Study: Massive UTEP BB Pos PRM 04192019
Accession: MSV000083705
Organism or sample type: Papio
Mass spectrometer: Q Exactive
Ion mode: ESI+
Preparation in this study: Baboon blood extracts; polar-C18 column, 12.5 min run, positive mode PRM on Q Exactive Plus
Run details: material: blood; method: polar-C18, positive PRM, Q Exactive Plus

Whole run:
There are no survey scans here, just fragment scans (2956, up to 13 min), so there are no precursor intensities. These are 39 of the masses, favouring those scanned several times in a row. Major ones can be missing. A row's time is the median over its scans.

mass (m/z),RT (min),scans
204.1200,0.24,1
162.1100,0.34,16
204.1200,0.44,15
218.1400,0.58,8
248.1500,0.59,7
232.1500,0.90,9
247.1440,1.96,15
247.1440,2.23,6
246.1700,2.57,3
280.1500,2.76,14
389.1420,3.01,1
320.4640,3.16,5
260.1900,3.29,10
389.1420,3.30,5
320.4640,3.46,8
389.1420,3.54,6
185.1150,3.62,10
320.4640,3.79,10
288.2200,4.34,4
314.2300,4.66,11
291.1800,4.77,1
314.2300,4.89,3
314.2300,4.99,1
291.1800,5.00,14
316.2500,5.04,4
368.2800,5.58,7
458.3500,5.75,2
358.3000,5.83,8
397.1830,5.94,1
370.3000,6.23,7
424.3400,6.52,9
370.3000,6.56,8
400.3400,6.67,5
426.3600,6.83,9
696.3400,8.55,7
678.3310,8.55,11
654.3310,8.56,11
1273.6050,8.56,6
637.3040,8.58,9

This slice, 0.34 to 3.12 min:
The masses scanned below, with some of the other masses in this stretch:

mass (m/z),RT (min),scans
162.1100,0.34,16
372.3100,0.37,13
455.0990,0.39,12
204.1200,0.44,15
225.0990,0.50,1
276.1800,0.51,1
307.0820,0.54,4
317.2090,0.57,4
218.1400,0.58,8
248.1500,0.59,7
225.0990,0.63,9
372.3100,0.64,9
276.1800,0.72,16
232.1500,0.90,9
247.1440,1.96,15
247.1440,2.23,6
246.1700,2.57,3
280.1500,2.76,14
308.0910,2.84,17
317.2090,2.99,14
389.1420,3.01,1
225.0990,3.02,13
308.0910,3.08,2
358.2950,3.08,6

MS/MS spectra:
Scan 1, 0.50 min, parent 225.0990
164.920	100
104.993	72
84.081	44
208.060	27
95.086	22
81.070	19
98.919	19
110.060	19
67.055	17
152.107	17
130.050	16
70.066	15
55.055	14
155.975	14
Likely inorganic or metal-containing ion. This scan alone may not settle the call.

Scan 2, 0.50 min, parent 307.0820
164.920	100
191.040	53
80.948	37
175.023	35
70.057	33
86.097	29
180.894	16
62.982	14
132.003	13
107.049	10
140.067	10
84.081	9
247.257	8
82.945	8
Small ions: 86.097 C5H12N+, 84.081 C5H10N+.

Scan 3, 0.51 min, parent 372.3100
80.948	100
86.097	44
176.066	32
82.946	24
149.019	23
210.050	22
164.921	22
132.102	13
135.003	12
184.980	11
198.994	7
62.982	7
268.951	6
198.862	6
Tentative composition C21H42NO4+. Some main peaks are unassigned, so the spectrum may be mixed.

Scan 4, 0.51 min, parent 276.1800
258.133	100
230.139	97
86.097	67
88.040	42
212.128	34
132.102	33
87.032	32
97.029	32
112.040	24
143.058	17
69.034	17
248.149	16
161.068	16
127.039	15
Likely inorganic or metal-containing ion. This scan alone may not settle the call.

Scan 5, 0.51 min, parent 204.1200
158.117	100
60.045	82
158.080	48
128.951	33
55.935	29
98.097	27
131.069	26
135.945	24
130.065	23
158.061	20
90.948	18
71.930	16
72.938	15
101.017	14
Likely inorganic or metal-containing ion. This scan alone may not settle the call.

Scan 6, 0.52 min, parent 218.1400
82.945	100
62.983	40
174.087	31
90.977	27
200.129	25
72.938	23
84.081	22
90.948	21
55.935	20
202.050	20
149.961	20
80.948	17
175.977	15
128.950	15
Tentative composition C10H20NO4+. This scan alone may not settle the call. Some main peaks are unassigned, so the spectrum may be mixed.

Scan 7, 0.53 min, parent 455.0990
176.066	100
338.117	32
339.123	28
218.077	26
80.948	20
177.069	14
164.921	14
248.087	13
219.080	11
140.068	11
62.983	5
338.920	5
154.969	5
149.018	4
Likely inorganic or metal-containing ion. This scan alone may not settle the call.

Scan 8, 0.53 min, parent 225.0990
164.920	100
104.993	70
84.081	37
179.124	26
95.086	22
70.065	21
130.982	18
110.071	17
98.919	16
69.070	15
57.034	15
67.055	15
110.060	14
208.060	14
Likely inorganic or metal-containing ion. This scan alone may not settle the call.

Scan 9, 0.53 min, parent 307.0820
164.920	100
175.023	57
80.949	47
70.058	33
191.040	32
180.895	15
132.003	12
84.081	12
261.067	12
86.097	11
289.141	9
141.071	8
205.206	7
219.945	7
Small ions: 86.097 C5H12N+, 84.081 C5H10N+.

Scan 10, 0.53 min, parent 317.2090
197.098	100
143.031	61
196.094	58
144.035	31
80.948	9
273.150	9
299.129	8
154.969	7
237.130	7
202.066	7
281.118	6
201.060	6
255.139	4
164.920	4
Tentative composition C15H29N2O5+. This scan alone may not settle the call. Some main peaks are unassigned, so the spectrum may be mixed.

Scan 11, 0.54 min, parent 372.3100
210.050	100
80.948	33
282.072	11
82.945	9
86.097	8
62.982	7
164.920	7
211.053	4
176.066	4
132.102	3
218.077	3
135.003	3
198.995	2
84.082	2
Composition C21H42NO4+; not identified further. This scan alone may not settle the call. Some main peaks are unassigned, so the spectrum may be mixed.

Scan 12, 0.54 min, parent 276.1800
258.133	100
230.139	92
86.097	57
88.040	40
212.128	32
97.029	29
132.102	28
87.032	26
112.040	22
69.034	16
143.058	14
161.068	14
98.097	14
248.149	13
Likely inorganic or metal-containing ion. This scan alone may not settle the call.

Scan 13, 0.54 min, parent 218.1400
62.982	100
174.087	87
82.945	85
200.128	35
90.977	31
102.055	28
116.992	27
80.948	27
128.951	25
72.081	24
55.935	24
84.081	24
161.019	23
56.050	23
Composition C10H20NO4+; not identified further. This scan alone may not settle the call.

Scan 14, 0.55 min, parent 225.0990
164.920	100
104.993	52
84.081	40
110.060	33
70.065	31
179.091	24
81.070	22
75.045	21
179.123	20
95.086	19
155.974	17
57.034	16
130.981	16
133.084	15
Likely inorganic or metal-containing ion. This scan alone may not settle the call.

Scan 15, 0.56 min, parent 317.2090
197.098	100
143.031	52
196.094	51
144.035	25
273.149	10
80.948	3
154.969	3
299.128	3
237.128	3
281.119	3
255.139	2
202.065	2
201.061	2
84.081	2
Tentative composition C15H29N2O5+. This scan alone may not settle the call. Some main peaks are unassigned, so the spectrum may be mixed.

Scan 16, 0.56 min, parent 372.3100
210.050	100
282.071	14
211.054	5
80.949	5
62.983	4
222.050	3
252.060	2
Composition C21H42NO4+; not identified further. This scan alone may not settle the call. Some main peaks are unassigned, so the spectrum may be mixed.

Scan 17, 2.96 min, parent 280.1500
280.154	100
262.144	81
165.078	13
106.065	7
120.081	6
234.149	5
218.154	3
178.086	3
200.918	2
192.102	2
Likely inorganic or metal-containing ion. This scan alone may not settle the call.

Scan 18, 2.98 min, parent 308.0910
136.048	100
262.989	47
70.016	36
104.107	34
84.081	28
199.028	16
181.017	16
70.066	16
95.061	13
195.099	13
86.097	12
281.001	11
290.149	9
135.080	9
Small ions: 104.107 C5H14NO+, 95.061 C5H7N2+, 86.097 C5H12N+, 84.081 C5H10N+, 70.066 C4H8N+.

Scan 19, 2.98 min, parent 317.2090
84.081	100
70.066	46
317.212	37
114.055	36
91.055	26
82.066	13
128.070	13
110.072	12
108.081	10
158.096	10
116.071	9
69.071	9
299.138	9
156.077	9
Likely formula C15H28N2O5 ([M+H]+, ion C15H29N2O5+). Likely class: Carboxylic acids and derivatives. This scan alone may not settle the call.
Fragment ions:
- 317.212: C15H29N2O5+ (precursor)
- 158.096: C11H12N+
- 128.070: C6H10NO2+ (C9H19NO3 lost)
- 116.071: C5H10NO2+
- 114.055: C5H8NO2+
- 108.081: C7H10N+
- 91.055: C7H7+
- 84.081: C5H10N+
- 82.066: C5H8N+
- 70.066: C4H8N+
- 69.071: C5H9+
Structure candidates for C15H28N2O5 [M+H]+, most likely first:
- 9-[[(5S)-5-amino-5-carboxypentyl]amino]-9-oxononanoic acid, NC(CCCCNC(=O)CCCCCCCC(=O)O)C(=O)O, p=0.28
- 9-[[(1S)-5-amino-1-carboxypentyl]amino]-9-oxononanoic acid, NCCCCC(NC(=O)CCCCCCCC(=O)O)C(=O)O (in silico), p=0.10
- other, p=0.62

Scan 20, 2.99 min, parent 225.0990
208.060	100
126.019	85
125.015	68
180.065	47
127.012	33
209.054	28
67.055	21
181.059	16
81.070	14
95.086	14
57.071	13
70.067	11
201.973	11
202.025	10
Small ions: 126.019 C5H4NO3+, 95.086 C7H11+, 81.070 C6H9+, 67.055 C5H7+, 57.071 C4H9+.

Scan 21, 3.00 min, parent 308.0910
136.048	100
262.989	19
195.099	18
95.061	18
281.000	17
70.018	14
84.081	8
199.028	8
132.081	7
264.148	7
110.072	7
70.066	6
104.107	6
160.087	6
Small ions: 104.107 C5H14NO+, 95.061 C5H7N2+, 84.081 C5H10N+, 70.066 C4H8N+.

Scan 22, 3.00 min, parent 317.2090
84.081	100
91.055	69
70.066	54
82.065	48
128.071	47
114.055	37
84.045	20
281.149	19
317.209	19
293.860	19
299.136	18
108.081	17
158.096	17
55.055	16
Tentative composition C15H29N2O5+.
Fragment ions:
- 317.209: C15H29N2O5+ (precursor)
- 158.096: C11H12N+
- 128.071: C6H10NO2+ (C9H19NO3 lost)
- 114.055: C5H8NO2+
- 108.081: C7H10N+
- 91.055: C7H7+
- 84.081: C5H10N+
- 84.045: C4H6NO+
- 82.065: C5H8N+
- 70.066: C4H8N+
- 55.055: C4H7+

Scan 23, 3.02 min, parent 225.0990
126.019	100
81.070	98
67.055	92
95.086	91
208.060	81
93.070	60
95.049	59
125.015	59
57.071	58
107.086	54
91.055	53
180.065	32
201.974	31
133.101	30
Tentative formulas, best first: C9H13N4O3+, score 0.09. Small ions: 107.086 C8H11+, 95.086 C7H11+, 93.070 C7H9+, 91.055 C7H7+, 81.070 C6H9+, 67.055 C5H7+, 57.071 C4H9+.

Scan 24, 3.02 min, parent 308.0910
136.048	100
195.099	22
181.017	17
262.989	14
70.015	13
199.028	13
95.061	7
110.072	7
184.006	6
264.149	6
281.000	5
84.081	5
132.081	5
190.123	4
Tentative formulas, best first: C10H18N3O6S+, score 0.15; C12H15N5O3P+, score 0.09. Small ions: 95.061 C5H7N2+, 84.081 C5H10N+.

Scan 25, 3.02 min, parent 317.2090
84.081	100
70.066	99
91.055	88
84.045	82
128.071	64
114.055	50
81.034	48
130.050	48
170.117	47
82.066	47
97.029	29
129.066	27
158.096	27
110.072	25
Small ions: 130.050 C5H8NO3+, 114.055 C5H8NO2+, 91.055 C7H7+, 84.081 C5H10N+, 84.045 C4H6NO+, 82.066 C5H8N+, 70.066 C4H8N+.

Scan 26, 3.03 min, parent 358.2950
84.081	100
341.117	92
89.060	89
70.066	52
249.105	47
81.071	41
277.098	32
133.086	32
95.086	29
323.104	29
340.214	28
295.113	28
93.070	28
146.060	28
Tentative composition C20H40NO4+. This scan alone may not settle the call.
Fragment ions:
- 95.086: C7H11+
- 93.070: C7H9+
- 81.071: C6H9+

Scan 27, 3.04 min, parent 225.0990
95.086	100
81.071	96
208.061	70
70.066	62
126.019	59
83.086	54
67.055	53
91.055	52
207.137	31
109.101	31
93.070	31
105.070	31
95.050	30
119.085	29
Tentative formulas, best first: C9H13N4O3+, score 0.22. Small ions: 105.070 C8H9+, 95.086 C7H11+, 93.070 C7H9+, 91.055 C7H7+, 83.086 C6H11+, 81.071 C6H9+, 70.066 C4H8N+, 67.055 C5H7+.

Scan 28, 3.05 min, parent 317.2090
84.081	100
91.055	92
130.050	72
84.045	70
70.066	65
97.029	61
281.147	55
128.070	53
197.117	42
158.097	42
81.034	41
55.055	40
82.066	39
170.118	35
Small ions: 130.050 C5H8NO3+, 91.055 C7H7+, 84.081 C5H10N+, 84.045 C4H6NO+, 82.066 C5H8N+, 70.066 C4H8N+, 55.055 C4H7+.

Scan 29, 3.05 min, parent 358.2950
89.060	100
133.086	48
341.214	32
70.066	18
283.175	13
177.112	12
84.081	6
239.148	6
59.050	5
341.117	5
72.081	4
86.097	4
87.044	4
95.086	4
Tentative composition C20H40NO4+.
Fragment ions:
- 87.044: C4H7O2+
- 86.097: C5H12N+
- 84.081: C5H10N+
- 72.081: C4H10N+
- 70.066: C4H8N+
- 59.050: C3H7O+

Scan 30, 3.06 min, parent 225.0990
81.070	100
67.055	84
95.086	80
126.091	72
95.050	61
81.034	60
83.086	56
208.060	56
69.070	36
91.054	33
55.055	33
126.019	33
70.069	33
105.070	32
Tentative formulas, best first: C9H13N4O3+, score 0.20. Small ions: 105.070 C8H9+, 95.086 C7H11+, 91.054 C7H7+, 83.086 C6H11+, 81.070 C6H9+, 69.070 C5H9+, 67.055 C5H7+, 55.055 C4H7+.

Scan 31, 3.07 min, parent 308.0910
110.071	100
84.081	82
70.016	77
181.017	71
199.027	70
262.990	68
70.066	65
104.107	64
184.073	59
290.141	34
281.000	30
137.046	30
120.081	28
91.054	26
Tentative formulas, best first: C10H18N3O6S+, score 0.11. Small ions: 104.107 C5H14NO+, 91.054 C7H7+, 84.081 C5H10N+, 70.066 C4H8N+.

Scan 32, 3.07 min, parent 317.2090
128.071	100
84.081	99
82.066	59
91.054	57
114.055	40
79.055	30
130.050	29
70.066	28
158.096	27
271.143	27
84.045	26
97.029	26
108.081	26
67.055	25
Tentative composition C15H29N2O5+.
Fragment ions:
- 158.096: C11H12N+
- 130.050: C5H8NO3+ (C10H21NO2 lost)
- 128.071: C6H10NO2+ (C9H19NO3 lost)
- 114.055: C5H8NO2+
- 108.081: C7H10N+
- 97.029: C5H5O2+
- 91.054: C7H7+
- 84.081: C5H10N+
- 84.045: C4H6NO+
- 82.066: C5H8N+
- 79.055: C6H7+
- 70.066: C4H8N+
- 67.055: C5H7+

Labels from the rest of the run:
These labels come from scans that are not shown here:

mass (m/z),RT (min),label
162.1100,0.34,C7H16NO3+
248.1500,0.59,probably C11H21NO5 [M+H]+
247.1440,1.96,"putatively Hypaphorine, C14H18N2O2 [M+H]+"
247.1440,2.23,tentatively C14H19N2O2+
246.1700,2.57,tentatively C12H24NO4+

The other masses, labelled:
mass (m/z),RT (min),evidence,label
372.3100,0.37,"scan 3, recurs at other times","tentatively C21H42NO4+ (the spectrum may be mixed) (perhaps background, or a peak's tail)"
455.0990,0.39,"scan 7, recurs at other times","probably an inorganic or metal-containing ion (perhaps background, or a peak's tail)"
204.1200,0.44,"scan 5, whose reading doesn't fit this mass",unlabelled
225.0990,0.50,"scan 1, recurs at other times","probably an inorganic or metal-containing ion (perhaps background, or a peak's tail)"
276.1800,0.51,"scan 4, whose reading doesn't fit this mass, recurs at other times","unlabelled (perhaps background, or a peak's tail)"
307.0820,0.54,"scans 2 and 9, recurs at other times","unlabelled (perhaps background, or a peak's tail)"
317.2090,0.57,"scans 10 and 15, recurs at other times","tentatively C15H29N2O5+ (the spectrum may be mixed) (perhaps background, or a peak's tail)"
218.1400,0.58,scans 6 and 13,tentatively C10H20NO4+ (the spectrum may be mixed)
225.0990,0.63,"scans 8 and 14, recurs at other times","probably an inorganic or metal-containing ion (perhaps background, or a peak's tail)"
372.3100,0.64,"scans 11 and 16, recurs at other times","probably C21H42NO4+ (the spectrum may be mixed) (perhaps background, or a peak's tail)"
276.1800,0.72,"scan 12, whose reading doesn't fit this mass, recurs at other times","unlabelled (perhaps background, or a peak's tail)"
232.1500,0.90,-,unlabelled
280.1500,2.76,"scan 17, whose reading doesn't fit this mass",unlabelled
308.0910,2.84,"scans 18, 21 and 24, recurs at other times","unlabelled (perhaps background, or a peak's tail)"
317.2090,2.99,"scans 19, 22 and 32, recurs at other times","probably C15H28N2O5 [M+H]+ (perhaps background, or a peak's tail)"
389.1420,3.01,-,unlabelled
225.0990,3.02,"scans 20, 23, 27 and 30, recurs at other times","unlabelled (perhaps background, or a peak's tail)"
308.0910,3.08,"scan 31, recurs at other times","unlabelled (perhaps background, or a peak's tail)"
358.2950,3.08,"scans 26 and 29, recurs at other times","tentatively C20H40NO4+ (perhaps background, or a peak's tail)"